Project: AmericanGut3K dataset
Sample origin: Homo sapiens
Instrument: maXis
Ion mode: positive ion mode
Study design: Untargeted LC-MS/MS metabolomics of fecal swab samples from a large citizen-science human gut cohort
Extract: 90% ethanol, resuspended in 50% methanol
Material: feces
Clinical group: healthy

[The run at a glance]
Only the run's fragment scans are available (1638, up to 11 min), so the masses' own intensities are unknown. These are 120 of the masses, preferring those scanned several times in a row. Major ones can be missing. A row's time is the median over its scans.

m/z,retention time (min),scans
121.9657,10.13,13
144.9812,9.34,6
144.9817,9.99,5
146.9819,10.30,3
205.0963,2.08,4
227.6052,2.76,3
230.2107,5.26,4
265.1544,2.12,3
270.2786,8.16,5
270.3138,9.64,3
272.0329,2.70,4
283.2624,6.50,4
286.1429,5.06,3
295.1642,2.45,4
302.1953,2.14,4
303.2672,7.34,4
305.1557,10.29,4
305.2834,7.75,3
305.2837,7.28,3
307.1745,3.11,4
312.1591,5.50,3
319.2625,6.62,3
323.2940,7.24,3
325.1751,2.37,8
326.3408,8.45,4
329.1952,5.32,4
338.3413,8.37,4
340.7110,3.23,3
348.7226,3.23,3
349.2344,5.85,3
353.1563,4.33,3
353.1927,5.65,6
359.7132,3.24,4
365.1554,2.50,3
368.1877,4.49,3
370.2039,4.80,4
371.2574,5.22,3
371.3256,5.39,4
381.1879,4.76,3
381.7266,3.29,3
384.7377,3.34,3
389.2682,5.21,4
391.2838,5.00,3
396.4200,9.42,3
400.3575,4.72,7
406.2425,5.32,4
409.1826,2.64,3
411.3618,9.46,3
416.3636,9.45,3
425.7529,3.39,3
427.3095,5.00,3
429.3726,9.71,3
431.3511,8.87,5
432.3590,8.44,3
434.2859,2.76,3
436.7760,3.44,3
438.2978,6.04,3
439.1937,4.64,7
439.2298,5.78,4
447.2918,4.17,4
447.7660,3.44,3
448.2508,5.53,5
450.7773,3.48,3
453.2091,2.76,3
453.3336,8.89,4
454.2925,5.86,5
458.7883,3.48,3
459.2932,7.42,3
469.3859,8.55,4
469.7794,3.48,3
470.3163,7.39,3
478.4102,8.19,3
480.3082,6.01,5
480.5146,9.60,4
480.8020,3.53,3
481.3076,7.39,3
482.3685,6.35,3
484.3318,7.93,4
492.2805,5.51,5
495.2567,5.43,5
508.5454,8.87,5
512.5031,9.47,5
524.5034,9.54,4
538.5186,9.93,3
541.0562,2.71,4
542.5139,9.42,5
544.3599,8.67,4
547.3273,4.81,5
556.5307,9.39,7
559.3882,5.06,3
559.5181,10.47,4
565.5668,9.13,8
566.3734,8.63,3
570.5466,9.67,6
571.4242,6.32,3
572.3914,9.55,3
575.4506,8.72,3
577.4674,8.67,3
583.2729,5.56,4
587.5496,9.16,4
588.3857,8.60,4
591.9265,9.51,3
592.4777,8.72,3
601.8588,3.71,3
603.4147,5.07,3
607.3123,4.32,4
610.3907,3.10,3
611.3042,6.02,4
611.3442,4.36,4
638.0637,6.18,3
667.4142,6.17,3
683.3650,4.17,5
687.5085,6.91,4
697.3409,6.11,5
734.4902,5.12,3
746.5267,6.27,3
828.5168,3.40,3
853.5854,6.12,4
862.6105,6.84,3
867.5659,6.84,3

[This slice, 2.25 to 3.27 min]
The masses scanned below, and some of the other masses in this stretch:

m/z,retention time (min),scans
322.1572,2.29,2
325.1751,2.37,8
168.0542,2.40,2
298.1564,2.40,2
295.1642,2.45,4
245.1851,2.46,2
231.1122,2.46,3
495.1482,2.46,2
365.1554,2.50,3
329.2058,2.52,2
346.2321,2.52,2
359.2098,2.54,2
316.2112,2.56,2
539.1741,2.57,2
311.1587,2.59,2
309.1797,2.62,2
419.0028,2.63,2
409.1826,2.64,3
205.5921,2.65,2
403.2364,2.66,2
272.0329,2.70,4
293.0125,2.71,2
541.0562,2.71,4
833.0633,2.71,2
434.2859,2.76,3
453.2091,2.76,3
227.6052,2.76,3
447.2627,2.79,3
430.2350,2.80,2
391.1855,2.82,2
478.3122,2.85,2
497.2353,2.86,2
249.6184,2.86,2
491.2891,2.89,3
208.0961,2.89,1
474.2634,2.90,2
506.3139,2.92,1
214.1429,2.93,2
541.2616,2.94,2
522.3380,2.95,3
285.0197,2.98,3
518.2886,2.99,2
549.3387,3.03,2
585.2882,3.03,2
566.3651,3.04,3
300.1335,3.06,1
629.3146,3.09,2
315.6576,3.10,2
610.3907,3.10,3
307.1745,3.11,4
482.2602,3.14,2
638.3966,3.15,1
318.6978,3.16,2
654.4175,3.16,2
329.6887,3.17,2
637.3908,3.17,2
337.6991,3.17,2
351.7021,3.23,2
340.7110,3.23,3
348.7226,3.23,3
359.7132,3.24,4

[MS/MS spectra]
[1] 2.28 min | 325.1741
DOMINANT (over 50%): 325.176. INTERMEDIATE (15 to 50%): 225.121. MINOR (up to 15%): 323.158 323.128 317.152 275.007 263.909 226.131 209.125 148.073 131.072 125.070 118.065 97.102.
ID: Best ion formula, uncertain: C16H25N2O5+. This scan alone may not settle the call.

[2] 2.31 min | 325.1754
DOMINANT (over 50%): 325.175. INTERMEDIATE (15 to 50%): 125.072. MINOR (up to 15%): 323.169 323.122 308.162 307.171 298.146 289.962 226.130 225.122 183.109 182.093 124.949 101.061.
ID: Best ion formula, uncertain: C16H25N2O5+. This scan alone may not settle the call.

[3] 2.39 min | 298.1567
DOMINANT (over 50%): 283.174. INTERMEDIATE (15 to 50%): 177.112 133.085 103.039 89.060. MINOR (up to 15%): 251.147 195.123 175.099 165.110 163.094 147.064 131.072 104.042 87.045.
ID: Fragments with one fitting formula: 89.060 C4H9O2+. Possible markers: 89.060 (polyethylene glycol unit). No formula scored well. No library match.

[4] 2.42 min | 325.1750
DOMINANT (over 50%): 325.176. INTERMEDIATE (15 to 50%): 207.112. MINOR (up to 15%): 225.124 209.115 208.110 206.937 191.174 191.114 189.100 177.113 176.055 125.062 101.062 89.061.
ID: Formula candidates: C16H25N2O5+, score 0.24. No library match.

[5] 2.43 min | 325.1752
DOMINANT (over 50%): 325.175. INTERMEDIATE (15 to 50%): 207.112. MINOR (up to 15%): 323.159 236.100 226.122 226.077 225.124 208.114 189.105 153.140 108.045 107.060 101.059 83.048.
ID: Formula candidates: C16H25N2O5+, score 0.29. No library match.

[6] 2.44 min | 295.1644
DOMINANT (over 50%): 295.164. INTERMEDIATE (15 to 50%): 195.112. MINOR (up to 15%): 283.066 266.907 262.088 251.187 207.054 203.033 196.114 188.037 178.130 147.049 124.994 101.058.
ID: Best ion formula, uncertain: C15H23N2O4+. This scan alone may not settle the call.

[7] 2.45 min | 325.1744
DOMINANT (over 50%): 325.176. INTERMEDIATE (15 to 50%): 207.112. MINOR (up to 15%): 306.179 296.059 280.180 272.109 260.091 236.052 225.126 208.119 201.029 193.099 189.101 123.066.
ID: No formula scored well. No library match.

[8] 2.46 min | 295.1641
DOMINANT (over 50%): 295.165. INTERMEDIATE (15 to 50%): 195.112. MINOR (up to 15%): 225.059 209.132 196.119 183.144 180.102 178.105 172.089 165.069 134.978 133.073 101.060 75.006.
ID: Best ion formula, uncertain: C15H23N2O4+. This scan alone may not settle the call. Estimated probability 0.66.
Peak formulas, by exact mass:
m/z 295.165 C15H23N2O4+ precursor
m/z 195.112 C10H15N2O2+
m/z 180.102 C10H14NO2+
m/z 165.069 C13H9+
m/z 101.060 C5H9O2+

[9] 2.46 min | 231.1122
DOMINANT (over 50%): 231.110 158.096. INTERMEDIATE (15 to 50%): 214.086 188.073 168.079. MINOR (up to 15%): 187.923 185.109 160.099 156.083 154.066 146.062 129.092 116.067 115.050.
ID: Formula candidates: C13H15N2O2+, score 0.97. If right, neutral C13H14N2O2, [M+H]+. Assuming C13H15N2O2+: fragments: 214.086 C13H12NO2+, 158.096 C11H12N+, 154.066 C11H8N+, 115.050 C4H7N2O2+. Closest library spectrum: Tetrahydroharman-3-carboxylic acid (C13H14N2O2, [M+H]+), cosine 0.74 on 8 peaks; too weak to name it.

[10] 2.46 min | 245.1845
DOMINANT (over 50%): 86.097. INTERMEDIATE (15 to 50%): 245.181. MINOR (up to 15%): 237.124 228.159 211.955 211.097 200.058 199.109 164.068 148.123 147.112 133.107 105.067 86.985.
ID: Tentatively Leucylleucine, CC(C)CC(N)C(=O)NC(CC(C)C)C(=O)O or a related isomer (C12H24N2O3, [M+H]+). This scan alone may not settle the call. Estimated probability 0.69.
Peak formulas, by exact mass:
m/z 228.159 C12H22NO3+ (NH3 lost)
m/z 147.112 C6H15N2O2+ (C6H10O lost)
m/z 86.097 C5H12N+
Possible structures for C12H24N2O3 [M+H]+ (probability):
0.42 Leucylleucine, CC(C)CC(N)C(=O)NC(CC(C)C)C(=O)O
0.04 H-Leu-Ile-OH, CCC(C)C(NC(=O)C(N)CC(C)C)C(=O)O
0.03 H-Ile-Leu-OH, CCC(C)C(N)C(=O)NC(CC(C)C)C(=O)O
0.03 Isoleucylisoleucine, CCC(C)C(N)C(=O)NC(C(=O)O)C(C)CC
0.48 other

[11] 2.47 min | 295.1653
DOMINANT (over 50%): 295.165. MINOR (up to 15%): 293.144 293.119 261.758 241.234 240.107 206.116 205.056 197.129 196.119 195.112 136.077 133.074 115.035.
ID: Best ion formula, uncertain: C15H23N2O4+. This scan alone may not settle the call.

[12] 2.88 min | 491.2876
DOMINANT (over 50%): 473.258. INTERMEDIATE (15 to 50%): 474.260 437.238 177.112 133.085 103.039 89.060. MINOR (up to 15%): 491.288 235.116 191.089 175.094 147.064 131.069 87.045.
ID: Fragments with one fitting formula: 103.039 C4H7O3+, 89.060 C4H9O2+. Possible markers: 89.060 (polyethylene glycol unit). No formula scored well. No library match.

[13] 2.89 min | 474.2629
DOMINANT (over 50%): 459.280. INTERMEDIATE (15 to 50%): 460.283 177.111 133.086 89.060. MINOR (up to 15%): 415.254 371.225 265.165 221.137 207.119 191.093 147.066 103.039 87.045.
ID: Fragments with one fitting formula: 103.039 C4H7O3+, 89.060 C4H9O2+. Possible markers: 89.060 (polyethylene glycol unit). No formula scored well. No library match.

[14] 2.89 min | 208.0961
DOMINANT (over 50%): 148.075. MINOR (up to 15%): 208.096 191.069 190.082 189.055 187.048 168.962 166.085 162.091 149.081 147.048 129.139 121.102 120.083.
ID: Ion C11H14NO3+, likely [M+H]+ of C11H13NO3; structure open. Estimated probability 0.71.
Peak formulas, by exact mass:
m/z 208.096 C11H14NO3+ precursor
m/z 162.091 C10H12NO+ (CH2O2 lost)
m/z 148.075 C9H10NO+ (C2H4O2 lost)
m/z 121.102 C9H13+ (C2HNO3 lost)

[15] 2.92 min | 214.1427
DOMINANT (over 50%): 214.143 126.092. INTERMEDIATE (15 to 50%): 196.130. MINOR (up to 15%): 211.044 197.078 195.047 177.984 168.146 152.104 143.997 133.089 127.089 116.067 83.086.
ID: Ion C11H20NO3+, likely [M+H]+ of C11H19NO3; structure open. This scan alone may not settle the call. Estimated probability 0.84.
Peak formulas, by exact mass:
m/z 214.143 C11H20NO3+ precursor
m/z 126.092 C7H12NO+ (C4H8O2 lost)
m/z 83.086 C6H11+

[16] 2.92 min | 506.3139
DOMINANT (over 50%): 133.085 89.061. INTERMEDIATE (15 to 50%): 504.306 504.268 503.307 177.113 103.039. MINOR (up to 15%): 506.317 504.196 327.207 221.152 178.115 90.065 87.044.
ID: Best ion formula, uncertain: C21H48NO12+. This scan alone may not settle the call. Estimated probability 0.58.
Peak formulas, by exact mass:
m/z 506.317 C21H48NO12+ precursor
m/z 221.152 C14H21O2+
m/z 133.085 C6H13O3+
m/z 103.039 C4H7O3+
m/z 89.061 C4H9O2+
m/z 87.044 C4H7O2+

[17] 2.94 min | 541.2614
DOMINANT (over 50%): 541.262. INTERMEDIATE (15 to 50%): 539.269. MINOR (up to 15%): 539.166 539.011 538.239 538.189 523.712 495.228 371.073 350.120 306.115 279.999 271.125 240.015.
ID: Best ion formula, uncertain: C22H46KO12+. This scan alone may not settle the call.

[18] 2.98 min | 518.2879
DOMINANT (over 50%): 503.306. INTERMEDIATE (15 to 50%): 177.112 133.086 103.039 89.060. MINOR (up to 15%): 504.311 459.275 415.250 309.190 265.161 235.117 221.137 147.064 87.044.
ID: Fragments with one fitting formula: 103.039 C4H7O3+, 89.060 C4H9O2+. Possible markers: 89.060 (polyethylene glycol unit). No formula scored well. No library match.

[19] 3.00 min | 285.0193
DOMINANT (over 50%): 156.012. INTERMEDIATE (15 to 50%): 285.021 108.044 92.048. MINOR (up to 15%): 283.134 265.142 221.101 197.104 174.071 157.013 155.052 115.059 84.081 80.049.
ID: Likely Sulfachloropyridazine, Nc1ccc(S(=O)(=O)Nc2ccc(Cl)nn2)cc1 or a close isomer (C10H9ClN4O2S, [M+H]+). This scan alone may not settle the call. Estimated probability 0.86.
Peak formulas, by exact mass:
m/z 285.021 C10H10ClN4O2S+ precursor
m/z 156.012 C6H6NO2S+
m/z 108.044 C6H6NO+
m/z 92.048 C6H6N+

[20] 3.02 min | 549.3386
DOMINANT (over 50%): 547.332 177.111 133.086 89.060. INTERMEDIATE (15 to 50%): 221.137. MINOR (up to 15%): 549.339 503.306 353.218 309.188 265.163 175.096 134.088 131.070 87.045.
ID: Fragments with one fitting formula: 131.070 C6H11O3+, 89.060 C4H9O2+. Possible markers: 89.060 (polyethylene glycol unit). No formula scored well. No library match.

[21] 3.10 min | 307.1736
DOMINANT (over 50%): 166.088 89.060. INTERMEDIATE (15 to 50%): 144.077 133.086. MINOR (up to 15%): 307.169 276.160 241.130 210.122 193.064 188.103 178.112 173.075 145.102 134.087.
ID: Fragments with one fitting formula: 145.102 C11H13+, 89.060 C4H9O2+. Possible markers: 89.060 (polyethylene glycol unit). No formula scored well. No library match.

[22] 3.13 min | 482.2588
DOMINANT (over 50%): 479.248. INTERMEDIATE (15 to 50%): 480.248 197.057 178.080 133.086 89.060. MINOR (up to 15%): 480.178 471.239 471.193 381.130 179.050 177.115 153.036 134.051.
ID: Best ion formula, uncertain: C21H40NO11+. The call may need more than this one scan.

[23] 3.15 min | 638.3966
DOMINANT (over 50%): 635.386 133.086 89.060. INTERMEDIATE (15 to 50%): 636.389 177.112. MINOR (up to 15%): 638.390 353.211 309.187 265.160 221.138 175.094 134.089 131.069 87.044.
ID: Ion C27H60NO15+, likely [M+NH4]+ of C27H56O15; structure open. Estimated probability 0.89.
Peak formulas, by exact mass:
m/z 221.138 C10H21O5+
m/z 177.112 C8H17O4+
m/z 133.086 C6H13O3+
m/z 131.069 C6H11O3+
m/z 89.060 C4H9O2+
m/z 87.044 C4H7O2+
Possible structures for C27H56O15 [M+NH4]+ (probability):
0.06 OCCOCCOCCOCCOCCOCCOCCOCCOCCOCCOCCOCCOCCOCO (in silico)
0.05 OCCOCCOCCOCCOCCOCCOCCOCCOCCOCCOCCOCCOCC(O)CO (in silico)
0.89 other

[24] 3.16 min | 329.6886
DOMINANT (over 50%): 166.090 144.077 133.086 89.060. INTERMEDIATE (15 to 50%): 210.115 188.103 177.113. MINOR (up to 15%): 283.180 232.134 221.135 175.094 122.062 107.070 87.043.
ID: Fragments with one fitting formula: 107.070 C4H11O3+, 89.060 C4H9O2+, 87.043 C4H7O2+. Possible markers: 89.060 (polyethylene glycol unit). No formula scored well. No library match.

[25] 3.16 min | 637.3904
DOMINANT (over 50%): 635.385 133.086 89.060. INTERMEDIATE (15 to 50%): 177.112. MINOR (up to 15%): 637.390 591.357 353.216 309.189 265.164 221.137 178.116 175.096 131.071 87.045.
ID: Best ion formula, uncertain: C28H59O15+. What was isolated is the M+2 isotope of that ion. Estimated probability 0.64.

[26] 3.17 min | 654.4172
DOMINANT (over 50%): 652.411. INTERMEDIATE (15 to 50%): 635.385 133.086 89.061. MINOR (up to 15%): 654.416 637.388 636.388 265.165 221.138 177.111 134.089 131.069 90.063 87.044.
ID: Tentatively HO-PEG14-OH, OCCOCCOCCOCCOCCOCCOCCOCCOCCOCCOCCOCCOCCOCCO (C28H58O15, [M+NH4]+). What was isolated is the M+2 isotope of that ion. Estimated probability 0.69.

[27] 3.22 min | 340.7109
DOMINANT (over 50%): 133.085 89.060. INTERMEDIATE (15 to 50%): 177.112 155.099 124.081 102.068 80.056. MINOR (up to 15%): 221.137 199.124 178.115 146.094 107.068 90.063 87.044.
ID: Fragments with one fitting formula: 89.060 C4H9O2+, 87.044 C4H7O2+. Possible markers: 89.060 (polyethylene glycol unit). No formula scored well. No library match.

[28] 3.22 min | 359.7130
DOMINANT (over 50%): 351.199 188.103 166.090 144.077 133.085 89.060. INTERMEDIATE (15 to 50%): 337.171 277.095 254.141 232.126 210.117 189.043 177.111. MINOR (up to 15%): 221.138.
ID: Fragments with one fitting formula: 89.060 C4H9O2+. Possible markers: 89.060 (polyethylene glycol unit). No formula scored well. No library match.

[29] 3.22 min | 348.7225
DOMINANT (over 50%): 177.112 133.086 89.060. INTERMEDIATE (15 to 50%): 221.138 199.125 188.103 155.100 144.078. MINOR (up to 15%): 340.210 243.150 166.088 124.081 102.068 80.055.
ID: Fragments with one fitting formula: 89.060 C4H9O2+. Possible markers: 89.060 (polyethylene glycol unit). No formula scored well. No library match.

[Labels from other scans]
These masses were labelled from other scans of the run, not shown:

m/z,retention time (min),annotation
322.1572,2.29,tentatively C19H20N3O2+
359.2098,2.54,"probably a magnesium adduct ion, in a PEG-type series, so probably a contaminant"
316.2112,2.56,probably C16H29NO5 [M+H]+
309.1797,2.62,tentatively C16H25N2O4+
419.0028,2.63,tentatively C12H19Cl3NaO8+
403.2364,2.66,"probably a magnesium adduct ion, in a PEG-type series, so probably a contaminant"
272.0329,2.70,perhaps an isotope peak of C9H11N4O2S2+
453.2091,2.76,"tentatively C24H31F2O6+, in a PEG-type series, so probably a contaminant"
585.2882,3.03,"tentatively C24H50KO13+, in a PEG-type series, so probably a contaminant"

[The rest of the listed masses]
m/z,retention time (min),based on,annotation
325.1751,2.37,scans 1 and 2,tentatively C16H25N2O5+
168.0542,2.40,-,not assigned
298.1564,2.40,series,"probably an ethoxylated polymer, one of a series with steps of C2H4O"
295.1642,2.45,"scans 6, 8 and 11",tentatively C15H23N2O4+
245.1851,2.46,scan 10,"tentatively Leucylleucine or an isomer, C12H24N2O3 [M+H]+"
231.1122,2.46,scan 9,not assigned
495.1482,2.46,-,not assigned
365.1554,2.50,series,"probably an ethoxylated polymer, one of a series with steps of C2H4O"
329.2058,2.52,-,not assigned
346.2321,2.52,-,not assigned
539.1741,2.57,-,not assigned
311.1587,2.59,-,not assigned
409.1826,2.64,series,"probably an ethoxylated polymer, one of a series with steps of C2H4O"
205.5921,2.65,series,"probably an ethoxylated polymer, one of a series with steps of C2H4O"
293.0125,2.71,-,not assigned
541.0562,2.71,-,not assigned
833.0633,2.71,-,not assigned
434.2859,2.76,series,"probably an ethoxylated polymer, one of a series with steps of C2H4O"
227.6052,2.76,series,"probably an ethoxylated polymer, one of a series with steps of C2H4O"
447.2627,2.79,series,"probably an ethoxylated polymer, one of a series with steps of C2H4O"
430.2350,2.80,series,"probably an ethoxylated polymer, one of a series with steps of C2H4O"
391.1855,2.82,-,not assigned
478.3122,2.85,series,"probably an ethoxylated polymer, one of a series with steps of C2H4O"
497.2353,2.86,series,"probably an ethoxylated polymer, one of a series with steps of C2H4O"
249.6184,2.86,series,"probably an ethoxylated polymer, one of a series with steps of C2H4O"
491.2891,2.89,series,"probably an ethoxylated polymer, one of a series with steps of C2H4O"
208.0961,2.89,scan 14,probably C11H13NO3 [M+H]+
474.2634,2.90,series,"probably an ethoxylated polymer, one of a series with steps of C2H4O"
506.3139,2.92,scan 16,tentatively C21H48NO12+
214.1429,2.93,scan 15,probably C11H19NO3 [M+H]+
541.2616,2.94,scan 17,"tentatively C22H46KO12+, in a PEG-type series, so probably a contaminant"
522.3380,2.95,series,"probably an ethoxylated polymer, one of a series with steps of C2H4O"
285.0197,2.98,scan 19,"likely Sulfachloropyridazine or an isomer, C10H9ClN4O2S [M+H]+, often an added standard"
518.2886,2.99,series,"probably an ethoxylated polymer, one of a series with steps of C2H4O"
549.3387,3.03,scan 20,not assigned
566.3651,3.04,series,"probably an ethoxylated polymer, one of a series with steps of C2H4O"
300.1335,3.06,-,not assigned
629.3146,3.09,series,"probably an ethoxylated polymer, one of a series with steps of C2H4O"
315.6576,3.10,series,"probably an ethoxylated polymer, one of a series with steps of C2H4O"
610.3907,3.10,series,"probably an ethoxylated polymer, one of a series with steps of C2H4O"
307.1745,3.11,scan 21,not assigned
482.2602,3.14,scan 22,tentatively C21H40NO11+
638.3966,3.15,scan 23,probably C27H56O15 [M+NH4]+
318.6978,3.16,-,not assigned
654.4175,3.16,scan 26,"perhaps an isotope peak of C28H62NO15+, in a PEG-type series, so probably a contaminant"
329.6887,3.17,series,"probably an ethoxylated polymer, one of a series with steps of C2H4O"
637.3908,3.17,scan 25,perhaps an isotope peak of C28H59O15+
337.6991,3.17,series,"probably an ethoxylated polymer, one of a series with steps of C2H4O"
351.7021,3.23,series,"probably an ethoxylated polymer, one of a series with steps of C2H4O"
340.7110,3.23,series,"probably an ethoxylated polymer, one of a series with steps of C2H4O"
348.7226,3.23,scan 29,not assigned
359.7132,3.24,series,"probably an ethoxylated polymer, one of a series with steps of C2H4O"